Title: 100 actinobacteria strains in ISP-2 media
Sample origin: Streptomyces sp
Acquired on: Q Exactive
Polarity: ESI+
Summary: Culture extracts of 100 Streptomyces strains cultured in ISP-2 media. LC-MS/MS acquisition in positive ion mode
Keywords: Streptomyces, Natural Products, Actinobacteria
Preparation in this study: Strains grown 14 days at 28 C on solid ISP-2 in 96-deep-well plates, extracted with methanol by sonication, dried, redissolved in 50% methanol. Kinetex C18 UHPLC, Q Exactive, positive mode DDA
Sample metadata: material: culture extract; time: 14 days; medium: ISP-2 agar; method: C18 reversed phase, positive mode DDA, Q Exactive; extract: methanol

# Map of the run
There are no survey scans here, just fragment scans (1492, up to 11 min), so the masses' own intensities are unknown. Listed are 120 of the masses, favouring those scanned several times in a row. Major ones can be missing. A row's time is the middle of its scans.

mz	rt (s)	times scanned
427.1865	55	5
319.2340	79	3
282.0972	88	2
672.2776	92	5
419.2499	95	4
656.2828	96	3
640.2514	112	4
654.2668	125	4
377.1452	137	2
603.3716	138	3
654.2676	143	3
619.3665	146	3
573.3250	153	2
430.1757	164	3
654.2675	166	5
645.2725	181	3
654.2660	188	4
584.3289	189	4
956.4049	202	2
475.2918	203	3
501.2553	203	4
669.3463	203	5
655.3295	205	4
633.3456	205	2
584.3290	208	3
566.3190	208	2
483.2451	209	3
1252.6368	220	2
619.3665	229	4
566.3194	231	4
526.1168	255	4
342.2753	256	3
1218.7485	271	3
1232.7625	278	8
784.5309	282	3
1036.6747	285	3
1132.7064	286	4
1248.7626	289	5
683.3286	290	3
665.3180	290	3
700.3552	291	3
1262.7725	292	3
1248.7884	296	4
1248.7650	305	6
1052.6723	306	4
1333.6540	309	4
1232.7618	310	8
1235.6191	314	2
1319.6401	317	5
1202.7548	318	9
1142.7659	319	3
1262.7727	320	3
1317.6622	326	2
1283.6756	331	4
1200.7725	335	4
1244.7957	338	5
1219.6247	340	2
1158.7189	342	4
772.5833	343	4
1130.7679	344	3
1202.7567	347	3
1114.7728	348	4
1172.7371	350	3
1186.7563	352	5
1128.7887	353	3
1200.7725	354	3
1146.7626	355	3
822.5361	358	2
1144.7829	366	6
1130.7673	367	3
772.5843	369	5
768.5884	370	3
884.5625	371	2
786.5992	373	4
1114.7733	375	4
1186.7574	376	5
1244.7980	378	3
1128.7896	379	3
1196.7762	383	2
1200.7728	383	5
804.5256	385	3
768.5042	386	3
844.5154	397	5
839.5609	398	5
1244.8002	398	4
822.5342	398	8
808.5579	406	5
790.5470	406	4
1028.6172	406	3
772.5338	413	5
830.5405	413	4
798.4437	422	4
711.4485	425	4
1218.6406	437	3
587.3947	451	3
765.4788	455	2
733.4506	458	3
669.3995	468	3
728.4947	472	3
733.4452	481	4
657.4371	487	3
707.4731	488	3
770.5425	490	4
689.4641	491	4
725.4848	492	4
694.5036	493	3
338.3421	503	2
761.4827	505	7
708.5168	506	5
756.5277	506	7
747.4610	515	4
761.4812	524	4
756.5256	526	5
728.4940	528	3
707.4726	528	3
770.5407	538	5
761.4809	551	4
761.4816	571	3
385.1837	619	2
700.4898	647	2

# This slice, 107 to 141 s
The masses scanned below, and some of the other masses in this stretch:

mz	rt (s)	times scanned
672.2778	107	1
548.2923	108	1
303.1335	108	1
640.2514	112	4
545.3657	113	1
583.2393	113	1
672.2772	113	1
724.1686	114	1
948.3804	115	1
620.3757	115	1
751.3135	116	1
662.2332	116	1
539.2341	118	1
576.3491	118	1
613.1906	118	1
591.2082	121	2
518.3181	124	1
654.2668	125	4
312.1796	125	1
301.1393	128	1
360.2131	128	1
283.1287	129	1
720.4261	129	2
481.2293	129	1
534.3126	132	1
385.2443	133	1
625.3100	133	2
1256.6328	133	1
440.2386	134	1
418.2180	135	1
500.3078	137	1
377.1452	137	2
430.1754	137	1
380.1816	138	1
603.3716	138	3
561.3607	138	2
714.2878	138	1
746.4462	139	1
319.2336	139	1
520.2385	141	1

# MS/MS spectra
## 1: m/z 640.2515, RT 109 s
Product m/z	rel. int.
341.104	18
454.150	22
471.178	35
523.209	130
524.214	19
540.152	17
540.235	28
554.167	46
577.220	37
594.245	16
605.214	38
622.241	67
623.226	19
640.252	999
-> Losses from the precursor: NH3 to 623.226, H2O to 622.241, H2O + NH3 to 605.214, CH2O2 to 594.245. Tentative formulas, best first: C33H42N3O6S2+, score 0.16. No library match.

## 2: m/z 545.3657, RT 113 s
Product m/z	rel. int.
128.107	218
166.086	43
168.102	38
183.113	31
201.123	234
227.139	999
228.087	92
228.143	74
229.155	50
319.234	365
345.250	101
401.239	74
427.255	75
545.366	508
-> Formula only (level 4): C25H48N6O7, [M+H]+.
Peak assignments:
- 545.366 C25H49N6O7+ (precursor)
- 427.255 C20H35N4O6+
- 401.239 C18H33N4O6+
- 345.250 C16H33N4O4+
- 319.234 C14H31N4O4+
- 229.155 C11H21N2O3+
- 228.087 C10H14NO5+
- 227.139 C11H19N2O3+
- 201.123 C9H17N2O3+
- 166.086 C9H12NO2+
- 128.107 C7H14NO+

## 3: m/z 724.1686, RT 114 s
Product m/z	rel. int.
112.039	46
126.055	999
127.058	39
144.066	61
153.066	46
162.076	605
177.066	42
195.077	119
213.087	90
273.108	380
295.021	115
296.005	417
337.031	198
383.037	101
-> Small ions: 162.076 C6H12NO4+, 144.066 C6H10NO3+, 126.055 C6H8NO2+. Tentative formulas, best first: C26H34N3O21+, score 0.10. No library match.

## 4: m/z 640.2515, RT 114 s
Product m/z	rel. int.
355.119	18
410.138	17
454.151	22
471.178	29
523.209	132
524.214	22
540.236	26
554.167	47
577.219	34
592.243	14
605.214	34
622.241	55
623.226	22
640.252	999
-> Losses from the precursor: NH3 to 623.226, H2O to 622.241, H2O + NH3 to 605.214. Tentative formulas, best first: C33H42N3O6S2+, score 0.16. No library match.

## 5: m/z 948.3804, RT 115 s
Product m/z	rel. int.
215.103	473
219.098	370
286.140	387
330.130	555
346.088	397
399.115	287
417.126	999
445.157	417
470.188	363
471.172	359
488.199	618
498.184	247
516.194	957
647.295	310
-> No confident formula. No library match.

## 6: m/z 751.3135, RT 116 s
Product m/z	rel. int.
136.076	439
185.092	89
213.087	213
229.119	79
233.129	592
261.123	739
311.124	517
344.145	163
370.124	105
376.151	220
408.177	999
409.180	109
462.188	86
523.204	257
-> Ion C33H47N6O14+, likely [M+H]+ of C33H46N6O14; structure open.
Peak assignments:
- 462.188 C22H28N3O8+
- 408.177 C19H26N3O7+
- 376.151 C18H22N3O6+
- 370.124 C15H20N3O8+
- 344.145 C14H22N3O7+
- 311.124 C14H19N2O6+
- 261.123 C14H17N2O3+
- 233.129 C13H17N2O2+
- 229.119 C10H17N2O4+
- 213.087 C9H13N2O4+
- 185.092 C8H13N2O3+
- 136.076 C8H10NO+

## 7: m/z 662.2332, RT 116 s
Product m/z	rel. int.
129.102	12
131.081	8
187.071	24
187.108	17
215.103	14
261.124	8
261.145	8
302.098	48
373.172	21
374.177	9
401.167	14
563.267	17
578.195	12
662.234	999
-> Small ions: 131.081 C5H11N2O2+, 129.102 C6H13N2O+. No confident formula. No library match.

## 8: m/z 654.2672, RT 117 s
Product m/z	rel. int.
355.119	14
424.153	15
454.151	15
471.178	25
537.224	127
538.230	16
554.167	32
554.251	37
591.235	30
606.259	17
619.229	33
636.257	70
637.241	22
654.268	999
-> Losses from the precursor: NH3 to 637.241, H2O to 636.257, H2O + NH3 to 619.229. Tentative formulas, best first: C33H40N3O11+, score 0.39; C34H44N3O6S2+, score 0.15. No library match.

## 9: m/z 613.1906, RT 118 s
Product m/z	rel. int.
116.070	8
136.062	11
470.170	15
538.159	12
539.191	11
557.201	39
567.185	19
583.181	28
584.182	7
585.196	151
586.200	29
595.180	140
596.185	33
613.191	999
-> Losses from the precursor: H2O to 595.180, CO to 585.196, CH2O to 583.181, CH2O2 to 567.185. Tentative formulas, best first: C24H30FN6O12+, score 0.85; C31H38BrN2O6+, score 0.15. The first would be C24H29FN6O12 as [M+H]+. If C24H30FN6O12+: fragments: 595.180 C24H28FN6O11+, 585.196 C23H30FN6O11+, 583.181 C23H28FN6O11+, 567.185 C23H28FN6O10+, 557.201 C22H30FN6O10+, 539.191 C22H28FN6O9+, 538.159 C22H25FN5O10+, 136.062 C5H6N5+, 116.070 C5H10NO2+. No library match.

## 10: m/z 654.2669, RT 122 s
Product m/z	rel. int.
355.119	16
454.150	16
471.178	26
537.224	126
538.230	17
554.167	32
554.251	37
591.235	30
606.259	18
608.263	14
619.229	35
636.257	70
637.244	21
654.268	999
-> Losses from the precursor: H2O to 636.257, H2O + NH3 to 619.229. No confident formula. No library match.

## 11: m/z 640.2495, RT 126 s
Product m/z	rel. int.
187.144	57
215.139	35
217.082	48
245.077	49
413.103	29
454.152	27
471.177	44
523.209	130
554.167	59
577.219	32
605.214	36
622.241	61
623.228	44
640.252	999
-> No confident formula. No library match.

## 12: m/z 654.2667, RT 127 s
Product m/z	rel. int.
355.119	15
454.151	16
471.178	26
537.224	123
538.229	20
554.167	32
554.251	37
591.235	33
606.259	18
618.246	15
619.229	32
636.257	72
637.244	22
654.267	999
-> Losses from the precursor: H2O to 636.257, H2O + NH3 to 619.229, 2 H2O to 618.246. Tentative formulas, best first: C33H40N3O11+, score 0.32. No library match.

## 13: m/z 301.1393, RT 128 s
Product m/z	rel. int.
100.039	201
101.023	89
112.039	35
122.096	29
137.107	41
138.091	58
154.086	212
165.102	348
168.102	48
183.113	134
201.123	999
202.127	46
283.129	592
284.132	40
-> Composition C13H21N2O6+; not identified further.
Peak assignments:
- 283.129 C13H19N2O5+ loss of H2O
- 201.123 C9H17N2O3+
- 183.113 C9H15N2O2+
- 168.102 C9H14NO2+
- 165.102 C9H13N2O+
- 154.086 C8H12NO2+
- 138.091 C8H12NO+
- 137.107 C8H13N2+
- 101.023 C4H5O3+
- 100.039 C4H6NO2+

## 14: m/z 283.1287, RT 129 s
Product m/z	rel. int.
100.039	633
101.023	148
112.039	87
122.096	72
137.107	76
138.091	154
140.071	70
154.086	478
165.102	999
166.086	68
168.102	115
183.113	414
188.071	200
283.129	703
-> Composition C13H19N2O5+; not identified further.
Peak assignments:
- 283.129 C13H19N2O5+ (precursor)
- 188.071 C11H10NO2+
- 183.113 C9H15N2O2+
- 168.102 C9H14NO2+
- 166.086 C9H12NO2+
- 165.102 C9H13N2O+
- 154.086 C8H12NO2+
- 140.071 C7H10NO2+
- 138.091 C8H12NO+
- 137.107 C8H13N2+
- 122.096 C8H12N+
- 112.039 C5H6NO2+
- 101.023 C4H5O3+
- 100.039 C4H6NO2+

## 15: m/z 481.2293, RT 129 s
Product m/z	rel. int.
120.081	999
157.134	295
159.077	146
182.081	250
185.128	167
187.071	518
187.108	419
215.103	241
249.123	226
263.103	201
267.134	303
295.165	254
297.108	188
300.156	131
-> Ion C22H33N4O8+, likely [M+H]+ of C22H32N4O8; structure open. Likely class: Polypeptides.
Peak assignments:
- 300.156 C13H22N3O5+
- 297.108 C13H17N2O6+
- 295.165 C15H23N2O4+
- 267.134 C13H19N2O4+
- 263.103 C13H15N2O4+
- 249.123 C13H17N2O3+
- 215.103 C9H15N2O4+
- 187.108 C8H15N2O3+
- 187.071 C7H11N2O4+
- 185.128 C9H17N2O2+
- 182.081 C9H12NO3+
- 159.077 C6H11N2O3+
- 157.134 C8H17N2O+
- 120.081 C8H10N+

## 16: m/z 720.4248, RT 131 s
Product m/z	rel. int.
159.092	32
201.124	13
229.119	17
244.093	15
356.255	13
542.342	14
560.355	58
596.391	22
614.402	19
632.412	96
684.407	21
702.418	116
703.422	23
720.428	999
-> Small ions: 159.092 C10H11N2+. Often a marker: 159.092 (tryptophan immonium); isomers are possible. No confident formula. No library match.

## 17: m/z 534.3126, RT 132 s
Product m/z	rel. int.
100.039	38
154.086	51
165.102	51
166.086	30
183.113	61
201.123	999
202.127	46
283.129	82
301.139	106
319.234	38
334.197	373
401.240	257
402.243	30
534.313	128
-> Ion C23H44N5O9+, likely [M+H]+ of C23H43N5O9; structure open.
Peak assignments:
- 534.313 C23H44N5O9+ (precursor)
- 401.240 C18H33N4O6+
- 334.197 C14H28N3O6+
- 301.139 C13H21N2O6+
- 283.129 C13H19N2O5+
- 201.123 C9H17N2O3+
- 183.113 C9H15N2O2+
- 165.102 C9H13N2O+
- 154.086 C8H12NO2+

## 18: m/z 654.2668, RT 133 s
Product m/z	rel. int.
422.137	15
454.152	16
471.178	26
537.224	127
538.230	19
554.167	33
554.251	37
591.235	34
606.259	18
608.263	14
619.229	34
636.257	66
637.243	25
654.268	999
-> Losses from the precursor: H2O to 636.257, H2O + NH3 to 619.229, CH2O2 to 608.263. Tentative formulas, best first: C34H44N3O6S2+, score 0.14. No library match.

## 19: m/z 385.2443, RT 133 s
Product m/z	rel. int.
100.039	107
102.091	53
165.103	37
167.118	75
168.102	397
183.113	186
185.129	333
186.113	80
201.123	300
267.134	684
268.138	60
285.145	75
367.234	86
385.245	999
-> Ion C18H33N4O5+, likely [M+H]+ of C18H32N4O5; structure open.
Peak assignments:
- 385.245 C18H33N4O5+ (precursor)
- 367.234 C18H31N4O4+ loss of H2O
- 285.145 C13H21N2O5+
- 267.134 C13H19N2O4+
- 201.123 C9H17N2O3+
- 186.113 C9H16NO3+
- 185.129 C9H17N2O2+
- 183.113 C9H15N2O2+
- 168.102 C9H14NO2+
- 167.118 C9H15N2O+
- 165.103 C9H13N2O+
- 102.091 C5H12NO+
- 100.039 C4H6NO2+

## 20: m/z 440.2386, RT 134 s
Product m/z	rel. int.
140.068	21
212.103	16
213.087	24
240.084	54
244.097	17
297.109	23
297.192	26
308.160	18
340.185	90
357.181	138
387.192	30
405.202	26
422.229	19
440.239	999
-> Losses from the precursor: H2O to 422.229, H2O + NH3 to 405.202. No confident formula. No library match.

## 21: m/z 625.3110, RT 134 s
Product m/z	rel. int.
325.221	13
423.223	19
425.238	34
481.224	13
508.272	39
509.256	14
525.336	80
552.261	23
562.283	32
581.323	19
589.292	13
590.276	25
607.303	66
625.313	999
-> No confident formula. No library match.

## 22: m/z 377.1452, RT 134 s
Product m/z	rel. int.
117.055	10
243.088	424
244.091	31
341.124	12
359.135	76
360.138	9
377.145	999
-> Likely Riboflavin, Cc1cc2nc3c(=O)[nH]c(=O)nc-3n(CC(O)C(O)C(O)CO)c2cc1C (C17H20N4O6, [M+H]+). Likely class: Pteridines and derivatives.
Peak assignments:
- 377.145 C17H21N4O6+ (precursor)
- 359.135 C17H19N4O5+ loss of H2O
- 243.088 C12H11N4O2+ from *n1c2nc(=O)[nH]c(=O)c-2nc2cc(C)c(C)cc21
Structure candidates for C17H20N4O6 [M+H]+, most likely first:
- Riboflavin, Cc1cc2nc3c(=O)[nH]c(=O)nc-3n(CC(O)C(O)C(O)CO)c2cc1C, p=0.90
- something else, p=0.10

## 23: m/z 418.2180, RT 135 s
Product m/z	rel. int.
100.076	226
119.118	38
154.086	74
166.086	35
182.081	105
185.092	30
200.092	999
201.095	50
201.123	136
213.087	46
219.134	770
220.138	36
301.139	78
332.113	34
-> Ion C18H32N3O8+, likely [M+H]+ of C18H31N3O8; structure open.
Peak assignments:
- 301.139 C13H21N2O6+
- 219.134 C9H19N2O4+
- 213.087 C9H13N2O4+
- 201.123 C9H17N2O3+
- 200.092 C9H14NO4+
- 182.081 C9H12NO3+
- 154.086 C8H12NO2+
- 100.076 C5H10NO+

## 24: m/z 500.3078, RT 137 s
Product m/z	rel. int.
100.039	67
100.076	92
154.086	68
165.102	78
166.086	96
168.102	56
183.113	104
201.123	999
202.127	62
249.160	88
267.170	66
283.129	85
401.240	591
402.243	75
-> Ion C23H42N5O7+, likely [M+H]+ of C23H41N5O7; structure open.
Peak assignments:
- 401.240 C18H33N4O6+ loss of C5H9NO
- 283.129 C13H19N2O5+
- 267.170 C14H23N2O3+
- 249.160 C14H21N2O2+
- 201.123 C9H17N2O3+
- 183.113 C9H15N2O2+
- 168.102 C9H14NO2+
- 166.086 C9H12NO2+
- 165.102 C9H13N2O+
- 154.086 C8H12NO2+
- 100.076 C5H10NO+
- 100.039 C4H6NO2+

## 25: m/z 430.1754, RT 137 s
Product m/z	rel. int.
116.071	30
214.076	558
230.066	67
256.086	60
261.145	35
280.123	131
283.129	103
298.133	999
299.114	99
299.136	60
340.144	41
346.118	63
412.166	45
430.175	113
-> Losses from the precursor: C5H8O4 to 298.133. No confident formula. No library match.

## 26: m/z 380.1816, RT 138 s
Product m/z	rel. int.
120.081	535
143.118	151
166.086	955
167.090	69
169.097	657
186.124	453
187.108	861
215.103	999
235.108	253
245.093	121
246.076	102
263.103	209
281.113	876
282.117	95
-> Ion C18H26N3O6+, likely [M+H]+ of C18H25N3O6; structure open.
Peak assignments:
- 281.113 C13H17N2O5+ loss of C5H9NO
- 263.103 C13H15N2O4+
- 246.076 C13H12NO4+
- 245.093 C13H13N2O3+
- 235.108 C12H15N2O3+
- 215.103 C9H15N2O4+
- 187.108 C8H15N2O3+
- 186.124 C8H16N3O2+
- 169.097 C8H13N2O2+
- 166.086 C9H12NO2+
- 143.118 C7H15N2O+
- 120.081 C8H10N+
Structure candidates for C18H25N3O6 [M+H]+, most likely first:
- Val-Asp-Phe, CC(C)C(N)C(=O)NC(CC(=O)O)C(=O)NC(Cc1ccccc1)C(=O)O, p=0.43
- something else, p=0.57

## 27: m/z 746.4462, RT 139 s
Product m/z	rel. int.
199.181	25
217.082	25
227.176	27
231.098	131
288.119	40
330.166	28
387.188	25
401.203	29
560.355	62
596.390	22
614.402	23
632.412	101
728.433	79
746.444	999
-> No confident formula. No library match.

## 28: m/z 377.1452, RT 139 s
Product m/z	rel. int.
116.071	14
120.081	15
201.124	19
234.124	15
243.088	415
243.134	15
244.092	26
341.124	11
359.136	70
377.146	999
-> Likely Riboflavin, Cc1cc2nc3c(=O)[nH]c(=O)nc-3n(CC(O)C(O)C(O)CO)c2cc1C (C17H20N4O6, [M+H]+).
Peak assignments:
- 377.146 C17H21N4O6+ (precursor)
- 359.136 C17H19N4O5+ loss of H2O
- 243.088 C12H11N4O2+ from *n1c2nc(=O)[nH]c(=O)c-2nc2cc(C)c(C)cc21
- 201.124 C9H17N2O3+
Structure candidates for C17H20N4O6 [M+H]+, most likely first:
- Riboflavin, Cc1cc2nc3c(=O)[nH]c(=O)nc-3n(CC(O)C(O)C(O)CO)c2cc1C, p=0.88
- something else, p=0.12

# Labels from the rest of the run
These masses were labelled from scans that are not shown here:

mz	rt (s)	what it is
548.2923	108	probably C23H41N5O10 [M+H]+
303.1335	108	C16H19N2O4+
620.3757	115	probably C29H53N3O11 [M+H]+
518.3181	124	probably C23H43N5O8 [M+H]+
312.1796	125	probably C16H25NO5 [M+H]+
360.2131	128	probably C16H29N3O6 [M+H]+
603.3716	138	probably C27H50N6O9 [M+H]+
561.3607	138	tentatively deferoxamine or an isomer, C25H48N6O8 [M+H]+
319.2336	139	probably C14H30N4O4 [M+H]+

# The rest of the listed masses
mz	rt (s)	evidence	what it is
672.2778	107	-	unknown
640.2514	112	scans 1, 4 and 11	unknown
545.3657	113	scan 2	probably C25H48N6O7 [M+H]+
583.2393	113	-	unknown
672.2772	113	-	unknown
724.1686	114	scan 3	unknown
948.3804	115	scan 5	unknown
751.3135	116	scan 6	probably C33H46N6O14 [M+H]+
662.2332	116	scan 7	unknown
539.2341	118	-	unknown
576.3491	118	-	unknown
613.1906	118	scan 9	unknown
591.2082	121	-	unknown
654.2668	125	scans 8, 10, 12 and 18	unknown
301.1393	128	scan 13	C13H21N2O6+
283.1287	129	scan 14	C13H19N2O5+
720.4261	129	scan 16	unknown
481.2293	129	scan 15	probably C22H32N4O8 [M+H]+
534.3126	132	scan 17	probably C23H43N5O9 [M+H]+
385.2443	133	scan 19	probably C18H32N4O5 [M+H]+
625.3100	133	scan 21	unknown
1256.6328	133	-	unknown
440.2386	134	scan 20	unknown
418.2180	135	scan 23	probably C18H31N3O8 [M+H]+
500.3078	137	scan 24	probably C23H41N5O7 [M+H]+
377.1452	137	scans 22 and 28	likely Riboflavin, C17H20N4O6 [M+H]+
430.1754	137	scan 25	unknown
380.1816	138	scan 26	probably C18H25N3O6 [M+H]+
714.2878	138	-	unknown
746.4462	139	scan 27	unknown
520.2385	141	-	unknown